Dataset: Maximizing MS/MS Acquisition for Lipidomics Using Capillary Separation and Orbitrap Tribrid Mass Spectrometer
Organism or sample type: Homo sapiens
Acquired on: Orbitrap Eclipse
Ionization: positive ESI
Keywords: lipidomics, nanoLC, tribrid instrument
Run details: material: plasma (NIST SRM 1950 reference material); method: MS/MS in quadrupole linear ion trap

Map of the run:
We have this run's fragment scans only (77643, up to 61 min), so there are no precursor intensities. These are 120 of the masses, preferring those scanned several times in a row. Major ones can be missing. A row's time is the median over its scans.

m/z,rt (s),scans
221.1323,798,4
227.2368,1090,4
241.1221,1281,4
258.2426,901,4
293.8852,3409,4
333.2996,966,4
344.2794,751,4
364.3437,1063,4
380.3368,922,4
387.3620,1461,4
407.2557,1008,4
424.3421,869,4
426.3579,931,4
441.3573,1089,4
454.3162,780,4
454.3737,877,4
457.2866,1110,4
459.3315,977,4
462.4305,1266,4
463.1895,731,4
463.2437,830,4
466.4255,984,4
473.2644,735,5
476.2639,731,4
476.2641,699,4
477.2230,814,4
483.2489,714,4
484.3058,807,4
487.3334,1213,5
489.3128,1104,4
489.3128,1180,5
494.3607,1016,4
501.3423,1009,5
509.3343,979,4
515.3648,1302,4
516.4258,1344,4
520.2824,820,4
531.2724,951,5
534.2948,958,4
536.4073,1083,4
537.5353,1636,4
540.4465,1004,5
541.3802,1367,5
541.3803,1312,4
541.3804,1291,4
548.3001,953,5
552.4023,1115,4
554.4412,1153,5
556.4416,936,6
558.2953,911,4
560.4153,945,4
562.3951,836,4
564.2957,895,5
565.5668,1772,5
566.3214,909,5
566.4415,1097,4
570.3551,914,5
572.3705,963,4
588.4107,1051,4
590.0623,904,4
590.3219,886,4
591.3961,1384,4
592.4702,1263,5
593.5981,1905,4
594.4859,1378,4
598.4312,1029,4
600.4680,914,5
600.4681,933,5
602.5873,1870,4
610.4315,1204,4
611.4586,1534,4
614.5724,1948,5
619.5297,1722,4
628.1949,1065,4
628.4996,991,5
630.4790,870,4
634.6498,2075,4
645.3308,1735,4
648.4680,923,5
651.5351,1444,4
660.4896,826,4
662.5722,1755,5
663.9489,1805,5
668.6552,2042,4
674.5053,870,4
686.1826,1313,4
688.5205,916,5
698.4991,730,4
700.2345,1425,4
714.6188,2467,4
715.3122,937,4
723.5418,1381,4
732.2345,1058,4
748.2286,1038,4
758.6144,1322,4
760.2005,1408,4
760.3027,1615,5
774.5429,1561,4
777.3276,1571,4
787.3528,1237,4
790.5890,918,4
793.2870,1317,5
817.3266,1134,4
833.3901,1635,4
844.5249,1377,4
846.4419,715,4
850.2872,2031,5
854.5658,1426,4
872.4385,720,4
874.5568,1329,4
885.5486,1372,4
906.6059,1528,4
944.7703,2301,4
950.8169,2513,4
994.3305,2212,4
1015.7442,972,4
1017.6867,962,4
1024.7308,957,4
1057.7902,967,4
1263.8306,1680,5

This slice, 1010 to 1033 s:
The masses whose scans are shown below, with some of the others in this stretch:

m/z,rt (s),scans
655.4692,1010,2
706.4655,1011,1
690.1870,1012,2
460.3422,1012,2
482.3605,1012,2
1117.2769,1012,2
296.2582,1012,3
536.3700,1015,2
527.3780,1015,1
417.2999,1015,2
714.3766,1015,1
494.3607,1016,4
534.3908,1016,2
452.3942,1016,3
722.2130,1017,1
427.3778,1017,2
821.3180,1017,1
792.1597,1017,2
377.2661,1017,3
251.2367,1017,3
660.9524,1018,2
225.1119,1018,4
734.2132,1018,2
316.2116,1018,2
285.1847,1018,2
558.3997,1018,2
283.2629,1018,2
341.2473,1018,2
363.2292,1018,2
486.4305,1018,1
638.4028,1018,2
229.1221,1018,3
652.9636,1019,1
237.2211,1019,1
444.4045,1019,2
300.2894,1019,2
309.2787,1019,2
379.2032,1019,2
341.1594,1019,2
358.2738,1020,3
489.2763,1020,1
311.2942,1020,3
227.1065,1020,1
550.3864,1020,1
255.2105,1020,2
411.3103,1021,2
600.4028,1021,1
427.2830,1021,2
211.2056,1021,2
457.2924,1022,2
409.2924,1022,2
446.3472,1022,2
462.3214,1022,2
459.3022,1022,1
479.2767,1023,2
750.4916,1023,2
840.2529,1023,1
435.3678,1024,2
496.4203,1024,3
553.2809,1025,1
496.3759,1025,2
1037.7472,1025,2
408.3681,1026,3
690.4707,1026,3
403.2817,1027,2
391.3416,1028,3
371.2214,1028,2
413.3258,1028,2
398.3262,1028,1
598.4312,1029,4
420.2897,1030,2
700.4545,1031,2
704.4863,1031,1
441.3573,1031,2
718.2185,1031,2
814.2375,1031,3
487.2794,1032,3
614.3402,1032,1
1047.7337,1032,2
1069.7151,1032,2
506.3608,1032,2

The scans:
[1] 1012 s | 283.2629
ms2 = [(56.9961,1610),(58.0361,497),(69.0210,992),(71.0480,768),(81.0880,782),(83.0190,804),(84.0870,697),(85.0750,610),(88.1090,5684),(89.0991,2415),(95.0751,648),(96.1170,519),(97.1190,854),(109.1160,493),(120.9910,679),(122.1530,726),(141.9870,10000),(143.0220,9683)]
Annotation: Ion formula C18H35O2+; adduct and structure open. This scan alone may not settle the call. Some main peaks are unassigned, so the spectrum may be mixed.

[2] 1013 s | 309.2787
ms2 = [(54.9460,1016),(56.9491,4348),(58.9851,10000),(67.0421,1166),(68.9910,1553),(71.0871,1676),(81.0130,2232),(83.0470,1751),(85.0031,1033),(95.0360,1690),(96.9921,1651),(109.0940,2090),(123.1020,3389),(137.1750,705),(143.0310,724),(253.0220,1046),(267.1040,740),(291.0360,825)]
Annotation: Best ion formula, uncertain: C20H37O2+. Another ion of the same compound would help confirm this.

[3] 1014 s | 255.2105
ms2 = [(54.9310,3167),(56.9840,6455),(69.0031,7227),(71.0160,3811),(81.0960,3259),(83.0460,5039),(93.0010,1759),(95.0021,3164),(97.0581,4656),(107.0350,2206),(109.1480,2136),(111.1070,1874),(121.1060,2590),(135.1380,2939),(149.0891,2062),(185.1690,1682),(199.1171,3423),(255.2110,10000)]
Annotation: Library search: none. No formula scored well.

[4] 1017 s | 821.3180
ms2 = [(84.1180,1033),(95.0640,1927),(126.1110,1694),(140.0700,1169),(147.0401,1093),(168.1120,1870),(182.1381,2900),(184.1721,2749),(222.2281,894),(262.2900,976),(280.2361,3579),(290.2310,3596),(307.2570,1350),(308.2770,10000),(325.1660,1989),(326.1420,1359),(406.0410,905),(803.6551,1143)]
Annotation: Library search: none. No formula scored well.

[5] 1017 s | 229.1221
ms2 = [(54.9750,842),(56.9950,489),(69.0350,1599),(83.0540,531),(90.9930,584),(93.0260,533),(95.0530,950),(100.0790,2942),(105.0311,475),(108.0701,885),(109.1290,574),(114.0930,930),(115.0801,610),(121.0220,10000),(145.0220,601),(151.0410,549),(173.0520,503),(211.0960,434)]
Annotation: Ion formula C15H17O2+; adduct and structure open. This scan alone may not settle the call. Some main peaks are unassigned, so the spectrum may be mixed.

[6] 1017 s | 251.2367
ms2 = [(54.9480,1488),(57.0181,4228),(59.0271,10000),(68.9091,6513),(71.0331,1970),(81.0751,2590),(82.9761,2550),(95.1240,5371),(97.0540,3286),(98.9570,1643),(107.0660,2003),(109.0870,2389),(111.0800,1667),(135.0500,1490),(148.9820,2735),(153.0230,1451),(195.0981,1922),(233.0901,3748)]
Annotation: Ion formula C17H31O+; adduct and structure open. This scan alone may not settle the call. Some main peaks are unassigned, so the spectrum may be mixed.

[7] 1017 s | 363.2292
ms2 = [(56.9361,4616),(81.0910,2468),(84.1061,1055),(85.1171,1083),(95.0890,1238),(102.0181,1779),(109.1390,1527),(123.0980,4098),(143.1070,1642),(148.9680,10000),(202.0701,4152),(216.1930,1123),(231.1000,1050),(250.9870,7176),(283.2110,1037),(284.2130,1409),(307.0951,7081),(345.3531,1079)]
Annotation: Best ion formula, uncertain: C23H32NaO2+. Another ion of the same compound would help confirm this. Some main peaks are unassigned, so the spectrum may be mixed.

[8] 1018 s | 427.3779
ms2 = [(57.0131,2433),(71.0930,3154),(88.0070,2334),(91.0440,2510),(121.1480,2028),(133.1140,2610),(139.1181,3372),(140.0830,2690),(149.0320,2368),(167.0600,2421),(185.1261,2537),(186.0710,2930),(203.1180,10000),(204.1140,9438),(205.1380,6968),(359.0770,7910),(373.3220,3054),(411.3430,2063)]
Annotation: Ion formula C26H51O4+; adduct and structure open. This scan alone may not settle the call. Some main peaks are unassigned, so the spectrum may be mixed.

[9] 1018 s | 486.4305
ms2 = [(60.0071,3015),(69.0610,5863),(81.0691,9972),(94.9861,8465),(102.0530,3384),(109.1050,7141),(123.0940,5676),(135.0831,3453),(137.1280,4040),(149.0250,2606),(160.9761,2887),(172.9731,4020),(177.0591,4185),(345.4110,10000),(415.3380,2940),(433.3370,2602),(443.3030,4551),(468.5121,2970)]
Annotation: Best ion formula, uncertain: C32H56NO2+. Some main peaks are unassigned, so the spectrum may be mixed.

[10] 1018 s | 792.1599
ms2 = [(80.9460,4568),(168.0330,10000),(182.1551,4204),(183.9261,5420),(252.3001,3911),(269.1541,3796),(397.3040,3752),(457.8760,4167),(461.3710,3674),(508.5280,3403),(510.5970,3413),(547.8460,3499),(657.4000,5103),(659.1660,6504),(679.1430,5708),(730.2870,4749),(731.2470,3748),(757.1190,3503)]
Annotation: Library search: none. No formula scored well. Precursor loses H2O + NH3 to 757.1190.

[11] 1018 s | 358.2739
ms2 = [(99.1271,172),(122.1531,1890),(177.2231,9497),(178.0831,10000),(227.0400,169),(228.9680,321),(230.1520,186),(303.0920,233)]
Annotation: Ion formula C23H36NO2+; adduct and structure open. This scan alone may not settle the call. Some main peaks are unassigned, so the spectrum may be mixed.

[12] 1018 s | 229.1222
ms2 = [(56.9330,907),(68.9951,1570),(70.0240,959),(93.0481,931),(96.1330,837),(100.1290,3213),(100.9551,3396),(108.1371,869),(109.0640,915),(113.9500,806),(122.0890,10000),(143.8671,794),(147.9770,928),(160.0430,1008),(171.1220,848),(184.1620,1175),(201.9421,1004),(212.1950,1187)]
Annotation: Ion formula C15H17O2+; adduct and structure open. This scan alone may not settle the call. Some main peaks are unassigned, so the spectrum may be mixed.

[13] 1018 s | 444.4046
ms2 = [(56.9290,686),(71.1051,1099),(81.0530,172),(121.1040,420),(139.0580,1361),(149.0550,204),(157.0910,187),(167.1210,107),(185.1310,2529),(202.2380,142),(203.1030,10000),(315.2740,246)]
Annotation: Ion formula C26H54NO4+; adduct and structure open. This scan alone may not settle the call. Some main peaks are unassigned, so the spectrum may be mixed.

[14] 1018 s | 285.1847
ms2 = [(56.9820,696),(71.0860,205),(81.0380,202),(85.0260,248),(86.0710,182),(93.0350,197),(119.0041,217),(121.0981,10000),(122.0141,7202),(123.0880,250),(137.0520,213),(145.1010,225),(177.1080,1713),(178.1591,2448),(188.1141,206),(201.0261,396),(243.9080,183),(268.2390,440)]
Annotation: Ion formula C19H25O2+; adduct and structure open. This scan alone may not settle the call. Some main peaks are unassigned, so the spectrum may be mixed.

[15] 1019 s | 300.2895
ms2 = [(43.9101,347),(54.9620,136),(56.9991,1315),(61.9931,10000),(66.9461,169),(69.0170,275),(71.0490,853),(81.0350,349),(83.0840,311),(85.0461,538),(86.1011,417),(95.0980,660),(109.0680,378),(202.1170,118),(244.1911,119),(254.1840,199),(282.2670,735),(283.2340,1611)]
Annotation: Best ion formula, uncertain: C18H38NO2+. Some main peaks are unassigned, so the spectrum may be mixed.

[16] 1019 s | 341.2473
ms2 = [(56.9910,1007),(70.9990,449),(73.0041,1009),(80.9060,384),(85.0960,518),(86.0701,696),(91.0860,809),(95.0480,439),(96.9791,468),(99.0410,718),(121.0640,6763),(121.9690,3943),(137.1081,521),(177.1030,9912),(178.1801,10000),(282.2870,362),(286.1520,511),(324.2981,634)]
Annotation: Ion formula C23H33O2+; adduct and structure open. This scan alone may not settle the call. Some main peaks are unassigned, so the spectrum may be mixed.

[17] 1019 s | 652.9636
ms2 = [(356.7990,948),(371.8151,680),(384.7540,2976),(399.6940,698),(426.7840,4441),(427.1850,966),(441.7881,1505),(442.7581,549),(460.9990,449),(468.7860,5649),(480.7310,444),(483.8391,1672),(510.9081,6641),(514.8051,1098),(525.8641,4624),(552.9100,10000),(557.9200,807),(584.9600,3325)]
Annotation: Reads as inorganic or metal-containing ion. Estimated probability 0.65.

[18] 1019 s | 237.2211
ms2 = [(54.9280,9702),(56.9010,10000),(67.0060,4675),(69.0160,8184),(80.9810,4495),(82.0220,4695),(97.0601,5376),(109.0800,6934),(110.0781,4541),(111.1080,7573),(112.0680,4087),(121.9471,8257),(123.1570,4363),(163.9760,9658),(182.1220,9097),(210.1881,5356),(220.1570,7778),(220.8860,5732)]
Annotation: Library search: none. No formula scored well.

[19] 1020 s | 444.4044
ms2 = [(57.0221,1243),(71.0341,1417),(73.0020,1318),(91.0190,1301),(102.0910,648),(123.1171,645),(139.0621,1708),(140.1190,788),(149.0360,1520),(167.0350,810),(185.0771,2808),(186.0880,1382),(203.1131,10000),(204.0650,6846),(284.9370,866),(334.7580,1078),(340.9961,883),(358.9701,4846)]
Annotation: Best ion formula, uncertain: C26H54NO4+. This scan alone may not settle the call. Some main peaks are unassigned, so the spectrum may be mixed.

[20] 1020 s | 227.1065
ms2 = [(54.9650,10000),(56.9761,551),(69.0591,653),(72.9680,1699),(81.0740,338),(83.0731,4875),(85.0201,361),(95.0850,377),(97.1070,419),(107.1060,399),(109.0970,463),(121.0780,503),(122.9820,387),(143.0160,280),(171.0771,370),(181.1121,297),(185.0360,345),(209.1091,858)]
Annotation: Best ion formula, uncertain: C15H15O2+. May be an in-source fragment. Some main peaks are unassigned, so the spectrum may be mixed.

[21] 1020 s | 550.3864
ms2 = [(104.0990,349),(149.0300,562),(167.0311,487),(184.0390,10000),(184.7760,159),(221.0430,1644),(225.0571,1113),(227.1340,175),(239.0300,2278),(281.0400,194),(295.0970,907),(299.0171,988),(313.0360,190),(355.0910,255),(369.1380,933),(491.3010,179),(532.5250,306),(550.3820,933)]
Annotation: Best ion formula, uncertain: C28H57NO7P+.

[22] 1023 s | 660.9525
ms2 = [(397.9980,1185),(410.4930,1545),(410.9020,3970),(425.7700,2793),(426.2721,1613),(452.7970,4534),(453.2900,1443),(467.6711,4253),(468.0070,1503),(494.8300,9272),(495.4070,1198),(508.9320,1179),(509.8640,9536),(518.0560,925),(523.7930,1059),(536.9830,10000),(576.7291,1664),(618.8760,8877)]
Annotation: Reads as inorganic or metal-containing ion. Estimated probability 0.65.

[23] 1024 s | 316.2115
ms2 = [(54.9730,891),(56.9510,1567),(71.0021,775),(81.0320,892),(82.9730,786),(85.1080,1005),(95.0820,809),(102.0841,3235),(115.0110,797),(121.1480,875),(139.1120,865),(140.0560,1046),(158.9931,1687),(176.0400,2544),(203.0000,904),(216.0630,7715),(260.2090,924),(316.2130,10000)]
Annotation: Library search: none. No formula scored well.

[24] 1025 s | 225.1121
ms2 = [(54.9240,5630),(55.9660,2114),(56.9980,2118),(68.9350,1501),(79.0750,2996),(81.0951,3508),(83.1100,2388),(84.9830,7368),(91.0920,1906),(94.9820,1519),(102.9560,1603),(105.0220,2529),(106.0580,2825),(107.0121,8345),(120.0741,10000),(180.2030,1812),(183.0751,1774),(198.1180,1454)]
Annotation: Best ion formula, uncertain: C12H17O4+. Some main peaks are unassigned, so the spectrum may be mixed.

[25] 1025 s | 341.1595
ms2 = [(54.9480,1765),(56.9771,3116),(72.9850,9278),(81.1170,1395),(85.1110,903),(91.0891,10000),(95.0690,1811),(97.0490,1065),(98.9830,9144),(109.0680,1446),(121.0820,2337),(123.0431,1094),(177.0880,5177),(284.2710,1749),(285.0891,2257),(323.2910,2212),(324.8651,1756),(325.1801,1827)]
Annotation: Best ion formula, uncertain: C17H25O7+. Another ion of the same compound would help confirm this. Some main peaks are unassigned, so the spectrum may be mixed.

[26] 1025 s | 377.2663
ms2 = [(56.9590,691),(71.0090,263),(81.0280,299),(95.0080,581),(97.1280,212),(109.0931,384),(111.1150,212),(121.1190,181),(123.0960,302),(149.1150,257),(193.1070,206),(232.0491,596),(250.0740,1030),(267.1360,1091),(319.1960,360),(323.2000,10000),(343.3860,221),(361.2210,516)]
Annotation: Best ion formula, uncertain: C21H38NaO4+. Another ion of the same compound would help confirm this. Some main peaks are unassigned, so the spectrum may be mixed.

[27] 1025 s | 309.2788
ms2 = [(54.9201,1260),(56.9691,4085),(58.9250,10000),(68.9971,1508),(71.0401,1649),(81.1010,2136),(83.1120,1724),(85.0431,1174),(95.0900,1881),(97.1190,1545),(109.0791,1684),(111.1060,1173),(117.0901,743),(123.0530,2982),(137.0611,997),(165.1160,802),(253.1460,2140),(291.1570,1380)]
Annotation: Best ion formula, uncertain: C20H37O2+.

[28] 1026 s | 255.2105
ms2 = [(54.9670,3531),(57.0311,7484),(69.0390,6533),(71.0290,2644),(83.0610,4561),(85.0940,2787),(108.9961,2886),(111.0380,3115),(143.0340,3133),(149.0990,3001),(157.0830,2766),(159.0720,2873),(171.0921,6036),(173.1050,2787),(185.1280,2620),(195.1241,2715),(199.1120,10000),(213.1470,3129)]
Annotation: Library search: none. No formula scored well.

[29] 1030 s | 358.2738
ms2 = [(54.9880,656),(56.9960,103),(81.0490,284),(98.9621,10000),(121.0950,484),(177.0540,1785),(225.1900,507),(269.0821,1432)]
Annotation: Best ion formula, uncertain: C23H36NO2+. This scan alone may not settle the call. Some main peaks are unassigned, so the spectrum may be mixed.

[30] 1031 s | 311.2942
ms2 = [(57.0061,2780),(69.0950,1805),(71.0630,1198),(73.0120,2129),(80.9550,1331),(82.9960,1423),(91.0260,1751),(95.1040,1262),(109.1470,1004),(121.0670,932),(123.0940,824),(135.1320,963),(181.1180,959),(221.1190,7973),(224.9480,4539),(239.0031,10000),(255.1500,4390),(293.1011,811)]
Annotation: Best ion formula, uncertain: C20H39O2+. Some main peaks are unassigned, so the spectrum may be mixed.

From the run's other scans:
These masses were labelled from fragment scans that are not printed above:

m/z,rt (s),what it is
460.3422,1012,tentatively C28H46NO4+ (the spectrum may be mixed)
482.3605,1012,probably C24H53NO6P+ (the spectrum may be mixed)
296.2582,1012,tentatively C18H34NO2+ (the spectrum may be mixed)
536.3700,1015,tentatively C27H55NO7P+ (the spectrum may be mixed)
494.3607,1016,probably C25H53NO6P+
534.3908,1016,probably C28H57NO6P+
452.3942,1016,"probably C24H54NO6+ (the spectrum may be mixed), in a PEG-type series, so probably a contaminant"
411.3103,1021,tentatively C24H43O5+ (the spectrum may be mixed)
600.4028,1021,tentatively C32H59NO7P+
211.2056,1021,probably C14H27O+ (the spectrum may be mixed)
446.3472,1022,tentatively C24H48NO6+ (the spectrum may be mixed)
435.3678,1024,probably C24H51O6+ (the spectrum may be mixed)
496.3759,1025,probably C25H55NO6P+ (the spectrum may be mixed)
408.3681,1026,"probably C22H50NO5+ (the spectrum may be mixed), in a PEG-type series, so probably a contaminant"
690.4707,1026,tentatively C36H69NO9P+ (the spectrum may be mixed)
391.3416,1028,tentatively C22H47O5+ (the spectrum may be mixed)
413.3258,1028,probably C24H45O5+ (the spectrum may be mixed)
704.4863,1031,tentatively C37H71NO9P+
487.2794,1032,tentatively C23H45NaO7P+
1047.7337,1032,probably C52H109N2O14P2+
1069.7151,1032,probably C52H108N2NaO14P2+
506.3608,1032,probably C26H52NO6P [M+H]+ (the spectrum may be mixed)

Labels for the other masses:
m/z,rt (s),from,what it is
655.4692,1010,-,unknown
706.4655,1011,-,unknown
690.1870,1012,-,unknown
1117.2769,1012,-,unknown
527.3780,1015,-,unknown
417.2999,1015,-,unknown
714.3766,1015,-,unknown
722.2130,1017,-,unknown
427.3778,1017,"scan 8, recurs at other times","probably C26H51O4+ (the spectrum may be mixed) (perhaps background, or a peak's tail)"
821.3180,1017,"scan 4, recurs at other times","unknown (perhaps background, or a peak's tail)"
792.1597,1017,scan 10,unknown
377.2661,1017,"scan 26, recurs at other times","tentatively C21H38NaO4+ (the spectrum may be mixed) (perhaps background, or a peak's tail)"
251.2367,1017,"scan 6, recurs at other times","probably C17H31O+ (the spectrum may be mixed) (perhaps background, or a peak's tail)"
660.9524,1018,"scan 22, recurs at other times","probably an inorganic or metal-containing ion (perhaps background, or a peak's tail)"
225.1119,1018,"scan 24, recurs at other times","tentatively C12H17O4+ (the spectrum may be mixed) (perhaps background, or a peak's tail)"
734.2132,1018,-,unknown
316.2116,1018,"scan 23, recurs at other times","unknown (perhaps background, or a peak's tail)"
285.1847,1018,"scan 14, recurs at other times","probably C19H25O2+ (the spectrum may be mixed) (perhaps background, or a peak's tail)"
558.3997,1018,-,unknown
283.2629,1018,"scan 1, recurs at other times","probably C18H35O2+ (the spectrum may be mixed) (perhaps background, or a peak's tail)"
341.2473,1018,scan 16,probably C23H33O2+ (the spectrum may be mixed)
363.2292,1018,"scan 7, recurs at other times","tentatively C23H32NaO2+ (the spectrum may be mixed) (perhaps background, or a peak's tail)"
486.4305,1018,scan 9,tentatively C32H56NO2+ (the spectrum may be mixed)
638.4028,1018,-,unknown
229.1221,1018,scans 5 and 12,probably C15H17O2+ (the spectrum may be mixed)
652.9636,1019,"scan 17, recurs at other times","probably an inorganic or metal-containing ion (perhaps background, or a peak's tail)"
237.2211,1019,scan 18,unknown
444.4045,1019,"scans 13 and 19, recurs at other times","probably C26H54NO4+ (the spectrum may be mixed) (perhaps background, or a peak's tail)"
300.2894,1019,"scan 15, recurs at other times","tentatively C18H38NO2+ (the spectrum may be mixed) (perhaps background, or a peak's tail)"
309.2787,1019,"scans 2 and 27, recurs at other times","tentatively C20H37O2+ (perhaps background, or a peak's tail)"
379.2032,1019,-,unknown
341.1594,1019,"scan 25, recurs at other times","tentatively C17H25O7+ (the spectrum may be mixed) (perhaps background, or a peak's tail)"
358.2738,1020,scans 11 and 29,probably C23H36NO2+ (the spectrum may be mixed)
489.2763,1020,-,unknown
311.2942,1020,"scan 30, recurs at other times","tentatively C20H39O2+ (the spectrum may be mixed) (perhaps background, or a peak's tail)"
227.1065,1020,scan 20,tentatively C15H15O2+ (the spectrum may be mixed)
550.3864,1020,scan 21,tentatively C28H57NO7P+
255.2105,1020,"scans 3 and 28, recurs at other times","unknown (perhaps background, or a peak's tail)"
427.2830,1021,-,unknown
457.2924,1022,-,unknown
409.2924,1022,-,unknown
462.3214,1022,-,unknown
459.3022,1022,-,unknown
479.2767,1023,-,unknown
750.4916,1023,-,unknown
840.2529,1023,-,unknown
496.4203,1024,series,"probably a PEG-type polymer or detergent, one of a series with steps of C2H4O"
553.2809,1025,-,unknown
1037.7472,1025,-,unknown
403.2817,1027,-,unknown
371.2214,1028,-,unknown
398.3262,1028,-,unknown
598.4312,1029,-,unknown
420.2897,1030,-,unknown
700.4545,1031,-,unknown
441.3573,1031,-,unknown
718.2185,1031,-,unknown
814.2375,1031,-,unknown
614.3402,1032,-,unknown